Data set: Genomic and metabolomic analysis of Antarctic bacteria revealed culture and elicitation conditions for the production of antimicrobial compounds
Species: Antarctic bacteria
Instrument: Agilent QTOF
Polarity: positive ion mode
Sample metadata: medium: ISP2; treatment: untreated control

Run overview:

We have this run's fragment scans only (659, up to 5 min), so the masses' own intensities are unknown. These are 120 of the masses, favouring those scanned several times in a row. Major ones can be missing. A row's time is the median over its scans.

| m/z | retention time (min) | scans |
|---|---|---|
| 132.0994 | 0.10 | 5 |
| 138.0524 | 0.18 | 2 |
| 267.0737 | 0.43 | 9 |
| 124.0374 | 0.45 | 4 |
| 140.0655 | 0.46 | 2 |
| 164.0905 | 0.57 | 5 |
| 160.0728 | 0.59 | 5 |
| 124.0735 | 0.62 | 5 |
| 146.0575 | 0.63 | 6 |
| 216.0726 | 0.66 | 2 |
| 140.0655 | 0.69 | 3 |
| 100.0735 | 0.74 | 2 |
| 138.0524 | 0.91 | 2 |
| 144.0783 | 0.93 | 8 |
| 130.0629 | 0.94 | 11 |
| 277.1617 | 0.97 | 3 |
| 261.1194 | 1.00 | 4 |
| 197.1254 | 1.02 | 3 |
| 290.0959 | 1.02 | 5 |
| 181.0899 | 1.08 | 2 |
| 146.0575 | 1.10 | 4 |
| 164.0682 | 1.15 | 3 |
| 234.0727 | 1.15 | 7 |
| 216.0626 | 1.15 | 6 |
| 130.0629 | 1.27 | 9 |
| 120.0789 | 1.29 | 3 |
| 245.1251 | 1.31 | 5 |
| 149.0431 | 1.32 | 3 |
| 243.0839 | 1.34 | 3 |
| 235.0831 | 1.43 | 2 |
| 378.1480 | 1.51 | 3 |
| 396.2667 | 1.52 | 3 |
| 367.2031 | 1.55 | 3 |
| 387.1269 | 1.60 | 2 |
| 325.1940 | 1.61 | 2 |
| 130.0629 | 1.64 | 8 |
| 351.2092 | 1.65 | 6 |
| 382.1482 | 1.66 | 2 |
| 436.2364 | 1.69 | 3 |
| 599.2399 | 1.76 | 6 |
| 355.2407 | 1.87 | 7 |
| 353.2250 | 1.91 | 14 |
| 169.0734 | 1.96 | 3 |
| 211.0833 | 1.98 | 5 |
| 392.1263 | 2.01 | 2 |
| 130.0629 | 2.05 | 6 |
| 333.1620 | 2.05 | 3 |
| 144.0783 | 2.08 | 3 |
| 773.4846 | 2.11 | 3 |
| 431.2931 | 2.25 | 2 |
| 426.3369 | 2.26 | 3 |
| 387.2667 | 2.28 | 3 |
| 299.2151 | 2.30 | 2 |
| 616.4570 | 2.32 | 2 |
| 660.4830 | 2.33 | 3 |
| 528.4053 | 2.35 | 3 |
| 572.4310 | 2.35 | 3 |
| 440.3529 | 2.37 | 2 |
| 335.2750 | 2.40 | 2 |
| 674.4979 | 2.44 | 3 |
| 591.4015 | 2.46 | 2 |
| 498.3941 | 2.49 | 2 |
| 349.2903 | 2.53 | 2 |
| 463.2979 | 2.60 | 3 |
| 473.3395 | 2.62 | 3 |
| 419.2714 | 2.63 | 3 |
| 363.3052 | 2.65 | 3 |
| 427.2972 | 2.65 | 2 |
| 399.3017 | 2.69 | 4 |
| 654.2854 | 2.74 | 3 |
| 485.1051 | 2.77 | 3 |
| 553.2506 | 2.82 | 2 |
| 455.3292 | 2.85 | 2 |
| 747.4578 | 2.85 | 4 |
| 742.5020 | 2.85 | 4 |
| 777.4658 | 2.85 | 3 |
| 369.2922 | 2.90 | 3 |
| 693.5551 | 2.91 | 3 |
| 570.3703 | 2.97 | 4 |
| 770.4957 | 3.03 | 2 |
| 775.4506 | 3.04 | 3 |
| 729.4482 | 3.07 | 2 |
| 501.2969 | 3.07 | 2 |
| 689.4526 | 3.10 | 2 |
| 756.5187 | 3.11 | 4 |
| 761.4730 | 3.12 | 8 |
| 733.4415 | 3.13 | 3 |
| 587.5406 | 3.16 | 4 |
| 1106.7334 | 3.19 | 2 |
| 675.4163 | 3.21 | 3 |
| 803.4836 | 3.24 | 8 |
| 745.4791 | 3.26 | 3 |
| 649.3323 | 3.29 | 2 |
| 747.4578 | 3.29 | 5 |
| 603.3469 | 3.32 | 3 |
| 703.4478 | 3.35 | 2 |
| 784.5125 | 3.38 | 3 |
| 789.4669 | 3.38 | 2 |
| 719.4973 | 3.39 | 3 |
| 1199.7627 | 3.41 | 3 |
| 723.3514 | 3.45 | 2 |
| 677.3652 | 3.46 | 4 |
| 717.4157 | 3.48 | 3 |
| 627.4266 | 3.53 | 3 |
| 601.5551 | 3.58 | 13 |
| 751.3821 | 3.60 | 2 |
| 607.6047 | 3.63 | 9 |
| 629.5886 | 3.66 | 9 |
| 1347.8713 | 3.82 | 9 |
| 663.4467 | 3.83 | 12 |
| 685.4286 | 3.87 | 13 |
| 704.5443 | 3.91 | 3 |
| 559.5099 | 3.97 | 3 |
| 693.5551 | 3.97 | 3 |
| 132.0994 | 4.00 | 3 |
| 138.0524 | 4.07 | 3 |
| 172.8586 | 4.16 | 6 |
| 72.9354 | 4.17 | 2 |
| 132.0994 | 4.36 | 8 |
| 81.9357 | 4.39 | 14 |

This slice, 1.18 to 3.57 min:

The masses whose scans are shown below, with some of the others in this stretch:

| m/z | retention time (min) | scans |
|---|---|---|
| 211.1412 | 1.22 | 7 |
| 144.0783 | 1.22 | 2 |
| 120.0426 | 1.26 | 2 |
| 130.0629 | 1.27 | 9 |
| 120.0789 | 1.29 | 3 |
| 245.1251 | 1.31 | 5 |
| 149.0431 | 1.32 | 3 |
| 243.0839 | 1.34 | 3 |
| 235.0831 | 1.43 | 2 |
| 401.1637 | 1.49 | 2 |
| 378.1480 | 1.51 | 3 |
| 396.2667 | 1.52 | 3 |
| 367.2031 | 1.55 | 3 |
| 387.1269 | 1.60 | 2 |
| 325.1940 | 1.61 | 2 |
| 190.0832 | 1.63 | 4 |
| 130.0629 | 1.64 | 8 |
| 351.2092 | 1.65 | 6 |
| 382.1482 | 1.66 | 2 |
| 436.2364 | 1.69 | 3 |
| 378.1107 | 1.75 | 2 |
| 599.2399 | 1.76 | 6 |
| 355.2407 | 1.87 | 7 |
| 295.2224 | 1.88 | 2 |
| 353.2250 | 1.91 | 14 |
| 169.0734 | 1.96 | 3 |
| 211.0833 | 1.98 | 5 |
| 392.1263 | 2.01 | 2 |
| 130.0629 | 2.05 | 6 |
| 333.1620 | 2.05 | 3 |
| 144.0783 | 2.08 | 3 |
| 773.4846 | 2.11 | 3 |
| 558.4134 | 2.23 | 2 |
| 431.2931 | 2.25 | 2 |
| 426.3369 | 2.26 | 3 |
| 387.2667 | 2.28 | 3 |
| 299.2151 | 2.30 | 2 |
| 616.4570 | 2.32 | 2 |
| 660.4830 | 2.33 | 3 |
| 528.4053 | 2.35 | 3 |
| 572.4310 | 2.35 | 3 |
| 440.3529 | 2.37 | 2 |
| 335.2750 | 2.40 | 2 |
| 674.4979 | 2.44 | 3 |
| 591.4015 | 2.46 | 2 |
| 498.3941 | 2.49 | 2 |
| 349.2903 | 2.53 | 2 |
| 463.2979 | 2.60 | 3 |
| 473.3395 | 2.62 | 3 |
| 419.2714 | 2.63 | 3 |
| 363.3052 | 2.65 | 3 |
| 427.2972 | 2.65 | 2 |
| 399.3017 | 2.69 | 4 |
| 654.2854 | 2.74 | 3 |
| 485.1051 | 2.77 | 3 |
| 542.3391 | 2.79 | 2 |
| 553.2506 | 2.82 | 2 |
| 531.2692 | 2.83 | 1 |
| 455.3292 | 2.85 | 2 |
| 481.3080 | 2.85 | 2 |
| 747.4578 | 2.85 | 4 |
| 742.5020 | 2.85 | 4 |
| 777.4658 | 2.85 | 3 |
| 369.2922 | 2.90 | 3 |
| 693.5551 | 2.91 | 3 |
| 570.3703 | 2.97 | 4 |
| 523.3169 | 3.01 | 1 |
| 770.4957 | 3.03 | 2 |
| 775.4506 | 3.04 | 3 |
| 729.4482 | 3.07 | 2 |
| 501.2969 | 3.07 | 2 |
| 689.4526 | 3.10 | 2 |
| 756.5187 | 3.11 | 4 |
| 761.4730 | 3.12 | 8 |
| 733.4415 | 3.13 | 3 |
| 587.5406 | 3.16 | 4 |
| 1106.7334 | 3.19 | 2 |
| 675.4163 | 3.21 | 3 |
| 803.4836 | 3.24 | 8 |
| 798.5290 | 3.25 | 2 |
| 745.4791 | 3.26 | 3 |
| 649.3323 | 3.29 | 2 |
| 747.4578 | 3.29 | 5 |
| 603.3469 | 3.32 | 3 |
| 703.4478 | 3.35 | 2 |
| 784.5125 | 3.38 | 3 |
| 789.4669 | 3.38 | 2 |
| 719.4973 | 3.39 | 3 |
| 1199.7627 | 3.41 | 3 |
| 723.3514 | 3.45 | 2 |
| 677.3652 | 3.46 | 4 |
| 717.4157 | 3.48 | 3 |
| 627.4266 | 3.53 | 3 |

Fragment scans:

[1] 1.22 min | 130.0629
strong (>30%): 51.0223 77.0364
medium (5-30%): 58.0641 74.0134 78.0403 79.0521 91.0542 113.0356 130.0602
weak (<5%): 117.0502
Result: Fragments with one fitting formula: 91.0542 C7H7+.

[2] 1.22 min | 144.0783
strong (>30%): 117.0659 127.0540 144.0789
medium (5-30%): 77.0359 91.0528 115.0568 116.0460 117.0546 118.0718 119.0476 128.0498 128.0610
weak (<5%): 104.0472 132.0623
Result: No confident match or formula.

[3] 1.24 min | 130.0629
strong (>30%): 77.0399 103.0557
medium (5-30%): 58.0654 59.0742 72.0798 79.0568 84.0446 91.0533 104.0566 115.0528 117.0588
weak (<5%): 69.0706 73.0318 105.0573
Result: Fragments with one fitting formula: 84.0446 C4H6NO+, 58.0654 C3H8N+.

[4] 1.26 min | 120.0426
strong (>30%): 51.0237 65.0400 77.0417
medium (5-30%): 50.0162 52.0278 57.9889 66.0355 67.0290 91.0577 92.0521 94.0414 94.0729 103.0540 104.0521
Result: The ion is C7H6NO+. A better scan would help confirm this.
Assigned peaks: 51.0237 C4H3+ (loss of C3H3NO) | 65.0400 C5H5+ (loss of C2HNO)

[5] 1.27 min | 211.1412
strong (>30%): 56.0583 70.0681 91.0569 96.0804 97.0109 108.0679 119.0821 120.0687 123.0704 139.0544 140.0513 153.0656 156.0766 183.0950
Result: Tentative composition C11H19N2O2+. A better scan would help confirm this. Some main peaks are unassigned, so the spectrum may be mixed.

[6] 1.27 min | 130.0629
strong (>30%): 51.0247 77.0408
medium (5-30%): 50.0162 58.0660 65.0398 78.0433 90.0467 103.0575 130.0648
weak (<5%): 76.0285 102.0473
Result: Fragments with one fitting formula: 65.0398 C5H5+, 58.0660 C3H8N+.

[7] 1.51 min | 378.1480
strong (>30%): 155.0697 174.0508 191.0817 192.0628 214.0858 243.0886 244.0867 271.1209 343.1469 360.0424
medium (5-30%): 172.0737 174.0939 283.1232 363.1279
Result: No confident match or formula.

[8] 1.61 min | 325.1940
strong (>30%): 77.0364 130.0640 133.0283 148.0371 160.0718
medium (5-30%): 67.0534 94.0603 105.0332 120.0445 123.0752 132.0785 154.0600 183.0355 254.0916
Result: Unassigned.

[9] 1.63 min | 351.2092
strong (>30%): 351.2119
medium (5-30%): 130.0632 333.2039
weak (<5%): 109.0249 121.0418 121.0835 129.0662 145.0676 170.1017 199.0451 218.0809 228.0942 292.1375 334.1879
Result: Mass differences fit C3H9N to 292.1375.

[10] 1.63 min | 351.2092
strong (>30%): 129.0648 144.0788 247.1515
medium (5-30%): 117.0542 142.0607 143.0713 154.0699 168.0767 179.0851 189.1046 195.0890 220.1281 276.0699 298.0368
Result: Fragments with one fitting formula: 117.0542 C5H9O3+.

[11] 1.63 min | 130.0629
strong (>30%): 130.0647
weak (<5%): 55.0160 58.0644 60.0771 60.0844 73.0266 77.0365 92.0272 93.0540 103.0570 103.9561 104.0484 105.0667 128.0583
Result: Unknown.

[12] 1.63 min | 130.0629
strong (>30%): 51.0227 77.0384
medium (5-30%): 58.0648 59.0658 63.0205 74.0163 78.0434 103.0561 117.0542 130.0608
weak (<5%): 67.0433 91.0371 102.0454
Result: Fragments with one fitting formula: 117.0542 C5H9O3+, 77.0384 C6H5+.

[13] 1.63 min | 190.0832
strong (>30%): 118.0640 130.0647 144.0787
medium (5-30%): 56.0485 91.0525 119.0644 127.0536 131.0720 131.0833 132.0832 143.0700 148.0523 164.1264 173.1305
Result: Tentative composition C9H13NNaO2+.
Assigned peaks: 56.0485 C3H6N+ | 118.0640 C8H8N+ | 130.0647 C9H8N+ | 144.0787 C8H11NNa+ (loss of CH2O2)

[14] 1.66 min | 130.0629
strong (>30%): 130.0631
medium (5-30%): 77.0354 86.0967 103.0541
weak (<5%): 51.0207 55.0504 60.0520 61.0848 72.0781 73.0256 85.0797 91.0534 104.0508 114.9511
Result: Not annotated.

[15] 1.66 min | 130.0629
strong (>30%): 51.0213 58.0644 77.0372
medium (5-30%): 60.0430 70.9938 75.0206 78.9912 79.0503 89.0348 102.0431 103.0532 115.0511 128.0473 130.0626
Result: Mass differences fit HCN to 103.0532.

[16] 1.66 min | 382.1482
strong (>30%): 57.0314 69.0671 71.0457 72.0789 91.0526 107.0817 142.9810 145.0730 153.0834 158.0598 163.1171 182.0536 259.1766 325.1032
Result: Fragments with one fitting formula: 72.0789 C4H10N+.

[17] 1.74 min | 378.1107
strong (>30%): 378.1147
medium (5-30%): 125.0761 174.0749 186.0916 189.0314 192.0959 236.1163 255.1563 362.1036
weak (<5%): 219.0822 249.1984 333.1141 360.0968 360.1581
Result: Tentative formulas, best first: C17H17FN3O6+ 0.52. Top candidate: [M+H]+ of C17H16FN3O6. Assuming C17H17FN3O6+: fragments: 360.0968 C17H15FN3O5+, 219.0822 C13H12FO2+, 174.0749 C7H12NO4+, 125.0761 C8H10F+.

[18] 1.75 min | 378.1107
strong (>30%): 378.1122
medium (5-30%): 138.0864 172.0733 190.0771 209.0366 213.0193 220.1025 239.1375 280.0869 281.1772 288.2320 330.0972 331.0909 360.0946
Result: Unknown.

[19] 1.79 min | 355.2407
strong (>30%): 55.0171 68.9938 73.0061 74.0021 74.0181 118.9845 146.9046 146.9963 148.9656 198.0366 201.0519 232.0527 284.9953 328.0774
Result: Fragments with one fitting formula: 55.0171 C3H3O+.

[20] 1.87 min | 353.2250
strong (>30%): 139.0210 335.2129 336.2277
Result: Tentative composition C18H34NaO5+. A better scan would help confirm this.

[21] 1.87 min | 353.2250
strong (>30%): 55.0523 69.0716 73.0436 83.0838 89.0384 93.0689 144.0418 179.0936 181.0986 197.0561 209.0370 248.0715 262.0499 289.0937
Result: Tentative composition C18H34NaO5+. A better scan would help confirm this. Some main peaks are unassigned, so the spectrum may be mixed.

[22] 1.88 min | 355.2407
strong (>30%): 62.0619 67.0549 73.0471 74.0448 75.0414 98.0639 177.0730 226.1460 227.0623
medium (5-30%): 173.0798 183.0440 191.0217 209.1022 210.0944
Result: Fragments with one fitting formula: 67.0549 C5H7+.

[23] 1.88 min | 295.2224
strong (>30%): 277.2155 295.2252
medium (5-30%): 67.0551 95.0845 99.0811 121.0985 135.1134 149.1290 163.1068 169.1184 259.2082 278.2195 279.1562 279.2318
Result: The ion is C18H31O3+. A better scan would help confirm this.

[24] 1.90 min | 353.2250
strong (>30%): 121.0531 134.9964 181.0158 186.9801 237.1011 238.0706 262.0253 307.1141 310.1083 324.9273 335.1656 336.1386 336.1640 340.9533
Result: Tentative composition C18H34NaO5+. A better scan would help confirm this.

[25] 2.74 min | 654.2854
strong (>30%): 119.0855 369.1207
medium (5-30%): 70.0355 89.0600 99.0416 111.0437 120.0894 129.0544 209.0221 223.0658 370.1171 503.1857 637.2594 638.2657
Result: Tentative formulas, best first: C30H44N3O13+ 0.15. Fragments with one fitting formula: 119.0855 C9H11+, 89.0600 C4H9O2+.

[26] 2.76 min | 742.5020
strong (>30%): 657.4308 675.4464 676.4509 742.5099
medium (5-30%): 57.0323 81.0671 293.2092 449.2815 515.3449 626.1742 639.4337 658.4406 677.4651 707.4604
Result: Tentatively Nigericin, COC1CC(CC2CCC(C)C(C(C)C(=O)O)O2)OC2(OC(C)(C3CCC(C)(C4OC(C5OC(O)(CO)C(C)CC5C)CC4C)O3)CC2C)C1C (C40H68O11, [M+NH4]+). A better scan would help confirm this.
Possible structures for C40H68O11 [M+NH4]+ (probability): Nigericin, COC1CC(CC2CCC(C)C(C(C)C(=O)O)O2)OC2(OC(C)(C3CCC(C)(C4OC(C5OC(O)(CO)C(C)CC5C)CC4C)O3)CC2C)C1C (0.52) | Abierixin, COC1CC(CC(O)CCC(C)C=C(C)C(=O)O)OC2(OC(C)(C3CCC(C)(C4OC(C5OC(O)(CO)C(C)CC5C)CC4C)O3)CC2C)C1C (0.08) | none of these (0.40)
Assigned peaks: 57.0323 C3H5O+ | 293.2092 C18H29O3+ | 657.4308 C39H61O8+ | 675.4464 C39H63O9+ | 677.4651 C39H65O9+ | 742.5099 C40H72NO11+ precursor

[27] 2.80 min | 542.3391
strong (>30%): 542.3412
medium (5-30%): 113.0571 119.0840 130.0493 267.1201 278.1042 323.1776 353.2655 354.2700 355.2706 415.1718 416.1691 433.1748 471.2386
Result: Unassigned.

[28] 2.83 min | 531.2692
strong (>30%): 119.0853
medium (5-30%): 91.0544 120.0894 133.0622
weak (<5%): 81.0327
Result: Tentative composition C28H39N2O8+. This ion alone may not settle the call.
Assigned peaks: 81.0327 C5H5O+ | 91.0544 C7H7+ | 119.0853 C9H11+

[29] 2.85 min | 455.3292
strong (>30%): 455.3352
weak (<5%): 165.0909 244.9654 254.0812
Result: Tentative composition C24H48NaO6+. A better scan would help confirm this.
Assigned peaks: 165.0909 C10H13O2+ | 455.3352 C24H48NaO6+ precursor

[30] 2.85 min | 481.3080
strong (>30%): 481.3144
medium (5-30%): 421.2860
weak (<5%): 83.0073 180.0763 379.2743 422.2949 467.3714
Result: Tentative composition C25H46NaO7+. A better scan would help confirm this.

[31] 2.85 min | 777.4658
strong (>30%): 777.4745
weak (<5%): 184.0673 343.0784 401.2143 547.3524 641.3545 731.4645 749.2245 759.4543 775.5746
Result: Mass differences fit H2O to 759.4543, CH2O2 to 731.4645.

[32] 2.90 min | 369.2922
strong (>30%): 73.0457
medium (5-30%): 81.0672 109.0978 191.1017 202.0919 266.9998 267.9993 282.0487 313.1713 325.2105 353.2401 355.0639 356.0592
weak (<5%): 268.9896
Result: Reads as siloxane background ion. A better scan would help confirm this.

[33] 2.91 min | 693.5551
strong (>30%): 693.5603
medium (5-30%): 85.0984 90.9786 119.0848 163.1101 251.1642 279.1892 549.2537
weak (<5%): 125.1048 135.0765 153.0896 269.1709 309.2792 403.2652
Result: Unassigned.

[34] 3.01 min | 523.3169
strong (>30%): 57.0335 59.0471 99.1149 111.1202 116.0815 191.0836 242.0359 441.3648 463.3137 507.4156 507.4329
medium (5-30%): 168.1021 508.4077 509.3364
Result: Fragments with one fitting formula: 99.1149 C7H15+, 57.0335 C3H5O+.

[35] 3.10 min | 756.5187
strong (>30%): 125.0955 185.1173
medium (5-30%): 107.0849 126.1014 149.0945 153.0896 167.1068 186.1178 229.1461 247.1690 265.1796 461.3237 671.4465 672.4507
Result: C41H74NO11+; most likely C41H70O11 as [M+NH4]+. No structure assigned.
Possible structures for C41H70O11 [M+NH4]+ (probability): COC(=O)C(C)C1OC(CC2CC(OC)C(C)C3(O2)OC(C)(C2CCC(C)(C4OC(C5OC(O)(CO)C(C)CC5C)CC4C)O2)CC3C)CCC1C (in silico) (0.06) | COC1CC(CC2CCC(C)C(C(C)C(=O)O)O2)OC2(OC(C)(C3CCC(C)(C4OC(C5OC(CO)(OC)C(C)CC5C)CC4C)O3)CC2C)C1C (0.05) | COCC1(O)OC(C2CC(C)C(C3(C)CCC(C4(C)CC(C)C5(OC(CC6CCC(C)C(C(C)C(=O)O)O6)CC(OC)C5C)O4)O3)O2)C(C)CC1C (0.04) | none of these (0.85)
Assigned peaks: 107.0849 C8H11+ | 125.0955 C8H13O+ | 149.0945 C10H13O+ | 153.0896 C9H13O2+ | 167.1068 C10H15O2+ | 185.1173 C10H17O3+ | 247.1690 C16H23O2+ | 265.1796 C16H25O3+ | 461.3237 C28H45O5+ | 671.4465 C40H63O8+ | 672.4507 C39H62NO8+

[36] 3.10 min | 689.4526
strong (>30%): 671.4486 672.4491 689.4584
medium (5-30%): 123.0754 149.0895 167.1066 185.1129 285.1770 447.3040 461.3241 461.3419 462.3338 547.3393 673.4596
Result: Tentative composition C40H65O9+. A better scan would help confirm this.
Assigned peaks: 167.1066 C10H15O2+ | 461.3241 C28H45O5+ | 461.3419 C25H49O7+ | 671.4486 C40H63O8+ (loss of H2O) | 689.4584 C40H65O9+ precursor

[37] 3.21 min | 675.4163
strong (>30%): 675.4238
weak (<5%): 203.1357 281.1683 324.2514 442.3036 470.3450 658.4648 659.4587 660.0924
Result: Tentative composition C40H60NaO7+. A better scan would help confirm this.

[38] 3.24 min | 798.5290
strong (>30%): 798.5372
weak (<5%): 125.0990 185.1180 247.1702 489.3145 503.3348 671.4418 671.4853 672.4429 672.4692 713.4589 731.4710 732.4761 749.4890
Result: Tentative composition C43H76NO12+. A better scan would help confirm this.
Assigned peaks: 185.1180 C10H17O3+ | 247.1702 C16H23O2+ | 489.3145 C29H45O6+ | 503.3348 C30H47O6+ | 672.4692 C36H66NO10+ | 713.4589 C42H65O9+ | 731.4710 C42H67O10+ | 798.5372 C43H76NO12+ precursor

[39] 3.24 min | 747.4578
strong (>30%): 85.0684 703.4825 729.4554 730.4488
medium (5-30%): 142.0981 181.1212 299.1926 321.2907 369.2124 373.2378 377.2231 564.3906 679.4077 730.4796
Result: Tentatively Nigericin, COC1CC(CC2CCC(C)C(C(C)C(=O)O)O2)OC2(OC(C)(C3CCC(C)(C4OC(C5OC(O)(CO)C(C)CC5C)CC4C)O3)CC2C)C1C or a related isomer (C40H68O11, [M+Na]+). A better scan would help confirm this.
Possible structures for C40H68O11 [M+Na]+ (probability): Nigericin, COC1CC(CC2CCC(C)C(C(C)C(=O)O)O2)OC2(OC(C)(C3CCC(C)(C4OC(C5OC(O)(CO)C(C)CC5C)CC4C)O3)CC2C)C1C (0.34) | COC1CC(CC(O)CCC(C)=CC(C)C(=O)O)OC2(OC(C)(C3CCC(C)(C4OC(C5OC(O)(CO)C(C)CC5C)CC4C)O3)CC2C)C1C (0.13) | COC1C(C)C(CC2OC3(CCC2C)CCC(C)(C2CCC(C)(C4OC(C5OC(C)(O)C(C)CC5C)CC4C)O2)O3)OC(O)(C(C)C(=O)O)C1C (in silico) (0.03) | none of these (0.50)
Assigned peaks: 181.1212 C11H17O2+ | 369.2124 C16H33O9+ | 373.2378 C23H33O4+ | 729.4554 C40H66NaO10+ (loss of H2O)

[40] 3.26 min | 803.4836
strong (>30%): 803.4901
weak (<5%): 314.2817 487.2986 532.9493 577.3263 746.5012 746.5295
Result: C43H72NaO12+; most likely C43H72O12 as [M+Na]+. No structure assigned. This ion alone may not settle the call.
Assigned peaks: 487.2986 C27H44NaO6+ | 803.4901 C43H72NaO12+ precursor

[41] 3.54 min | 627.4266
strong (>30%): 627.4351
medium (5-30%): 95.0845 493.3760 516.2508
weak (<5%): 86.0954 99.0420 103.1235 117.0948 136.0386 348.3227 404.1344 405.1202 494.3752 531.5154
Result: Fragments with one fitting formula: 103.1235 C5H15N2+, 86.0954 C5H12N+.

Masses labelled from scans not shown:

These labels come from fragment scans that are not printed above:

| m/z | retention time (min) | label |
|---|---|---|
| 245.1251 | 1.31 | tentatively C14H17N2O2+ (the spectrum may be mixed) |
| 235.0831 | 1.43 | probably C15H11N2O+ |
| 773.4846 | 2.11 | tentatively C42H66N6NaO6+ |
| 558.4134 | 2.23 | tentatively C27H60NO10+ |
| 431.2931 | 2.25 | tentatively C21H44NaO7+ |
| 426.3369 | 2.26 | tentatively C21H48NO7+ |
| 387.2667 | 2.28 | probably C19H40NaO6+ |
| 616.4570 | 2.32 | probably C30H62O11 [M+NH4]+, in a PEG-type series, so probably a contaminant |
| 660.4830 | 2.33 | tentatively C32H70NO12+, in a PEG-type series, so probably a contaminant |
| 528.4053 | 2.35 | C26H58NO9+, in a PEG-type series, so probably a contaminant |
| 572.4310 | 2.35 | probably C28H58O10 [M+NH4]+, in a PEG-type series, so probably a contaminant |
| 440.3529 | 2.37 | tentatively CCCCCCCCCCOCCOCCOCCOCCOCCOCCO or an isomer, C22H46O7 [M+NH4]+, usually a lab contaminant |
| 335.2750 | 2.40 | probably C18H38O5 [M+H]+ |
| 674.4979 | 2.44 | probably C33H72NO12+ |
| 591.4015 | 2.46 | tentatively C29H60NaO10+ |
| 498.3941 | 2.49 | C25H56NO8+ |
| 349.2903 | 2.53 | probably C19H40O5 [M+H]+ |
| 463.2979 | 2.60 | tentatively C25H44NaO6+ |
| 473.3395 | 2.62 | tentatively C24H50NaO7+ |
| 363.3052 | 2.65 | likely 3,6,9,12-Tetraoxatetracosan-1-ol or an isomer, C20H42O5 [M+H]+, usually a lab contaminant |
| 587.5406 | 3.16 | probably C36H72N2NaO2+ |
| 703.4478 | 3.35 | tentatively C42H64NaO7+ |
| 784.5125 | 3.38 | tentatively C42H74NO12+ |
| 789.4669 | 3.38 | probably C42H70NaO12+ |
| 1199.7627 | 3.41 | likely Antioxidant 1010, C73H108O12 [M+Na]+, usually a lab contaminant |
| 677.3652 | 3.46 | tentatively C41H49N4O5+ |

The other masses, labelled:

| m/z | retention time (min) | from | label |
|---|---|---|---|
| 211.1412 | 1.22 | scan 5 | tentatively C11H19N2O2+ (the spectrum may be mixed) |
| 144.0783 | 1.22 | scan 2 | unassigned |
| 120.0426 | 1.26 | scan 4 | probably C7H6NO+ |
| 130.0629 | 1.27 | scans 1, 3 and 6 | unassigned |
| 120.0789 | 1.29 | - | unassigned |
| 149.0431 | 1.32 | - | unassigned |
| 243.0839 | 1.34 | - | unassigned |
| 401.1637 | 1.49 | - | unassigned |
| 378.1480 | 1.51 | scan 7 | unassigned |
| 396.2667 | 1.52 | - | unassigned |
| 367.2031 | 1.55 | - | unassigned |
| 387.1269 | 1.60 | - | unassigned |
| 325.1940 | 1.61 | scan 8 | unassigned |
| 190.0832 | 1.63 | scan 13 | tentatively C9H13NNaO2+ |
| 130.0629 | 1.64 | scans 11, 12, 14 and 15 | unassigned |
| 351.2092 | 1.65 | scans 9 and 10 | unassigned |
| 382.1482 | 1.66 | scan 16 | unassigned |
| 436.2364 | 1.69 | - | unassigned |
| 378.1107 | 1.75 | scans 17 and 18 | unassigned |
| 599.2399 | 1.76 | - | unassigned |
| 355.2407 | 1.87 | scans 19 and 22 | unassigned |
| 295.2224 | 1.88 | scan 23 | probably C18H31O3+ |
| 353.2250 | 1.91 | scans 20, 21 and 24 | tentatively C18H34NaO5+ |
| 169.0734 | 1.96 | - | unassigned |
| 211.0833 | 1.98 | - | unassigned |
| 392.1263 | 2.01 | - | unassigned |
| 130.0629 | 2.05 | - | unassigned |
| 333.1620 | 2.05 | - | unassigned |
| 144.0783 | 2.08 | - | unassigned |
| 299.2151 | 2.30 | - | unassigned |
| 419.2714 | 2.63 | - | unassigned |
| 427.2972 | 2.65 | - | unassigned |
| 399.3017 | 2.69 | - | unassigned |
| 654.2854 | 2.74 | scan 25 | unassigned |
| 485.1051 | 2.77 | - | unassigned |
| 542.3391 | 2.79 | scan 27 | unassigned |
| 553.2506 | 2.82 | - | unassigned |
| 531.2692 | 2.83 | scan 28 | tentatively C28H39N2O8+ |
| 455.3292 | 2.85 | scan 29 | tentatively C24H48NaO6+ |
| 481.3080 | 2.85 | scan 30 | tentatively C25H46NaO7+ |
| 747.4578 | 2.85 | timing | probably [M+Na]+ of the molecule that gives 742.5020 (tentatively Nigericin) |
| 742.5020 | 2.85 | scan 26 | tentatively Nigericin, C40H68O11 [M+NH4]+ |
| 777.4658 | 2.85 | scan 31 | unassigned |
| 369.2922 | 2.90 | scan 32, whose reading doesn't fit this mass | unassigned |
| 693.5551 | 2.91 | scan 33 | unassigned |
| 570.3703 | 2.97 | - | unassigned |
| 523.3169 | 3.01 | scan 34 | unassigned |
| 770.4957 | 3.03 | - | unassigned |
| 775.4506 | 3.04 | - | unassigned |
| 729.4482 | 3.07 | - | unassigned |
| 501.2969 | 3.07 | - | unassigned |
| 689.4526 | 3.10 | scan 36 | tentatively C40H65O9+ |
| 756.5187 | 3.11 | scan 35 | probably C41H70O11 [M+NH4]+ |
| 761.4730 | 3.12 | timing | probably [M+Na]+ of the molecule that gives 756.5187 (C41H70O11) |
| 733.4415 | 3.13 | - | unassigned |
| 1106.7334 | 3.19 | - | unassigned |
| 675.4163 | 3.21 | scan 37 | tentatively C40H60NaO7+ |
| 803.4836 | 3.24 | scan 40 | probably C43H72O12 [M+Na]+ |
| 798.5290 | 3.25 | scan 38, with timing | probably [M+NH4]+ of the molecule that gives 803.4836 (C43H72O12) |
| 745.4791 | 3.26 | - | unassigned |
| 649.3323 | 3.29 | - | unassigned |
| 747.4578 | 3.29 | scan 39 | tentatively Nigericin or an isomer, C40H68O11 [M+Na]+ |
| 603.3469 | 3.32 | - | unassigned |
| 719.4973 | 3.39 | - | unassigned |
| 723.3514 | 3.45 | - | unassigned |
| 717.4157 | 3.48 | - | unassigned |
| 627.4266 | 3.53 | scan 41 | unassigned |

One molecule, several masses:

- At 2.85 min, 2 masses probably come from one molecule, tentatively Nigericin (C40H68O11): 742.5020 [M+NH4]+ and 747.4578 [M+Na]+.
- At 3.11 min, 2 masses probably come from one molecule, C41H70O11: 756.5187 [M+NH4]+ and 761.4730 [M+Na]+.
- At 3.24 min, 2 masses probably come from one molecule, C43H72O12: 803.4836 [M+Na]+ and 798.5290 [M+NH4]+.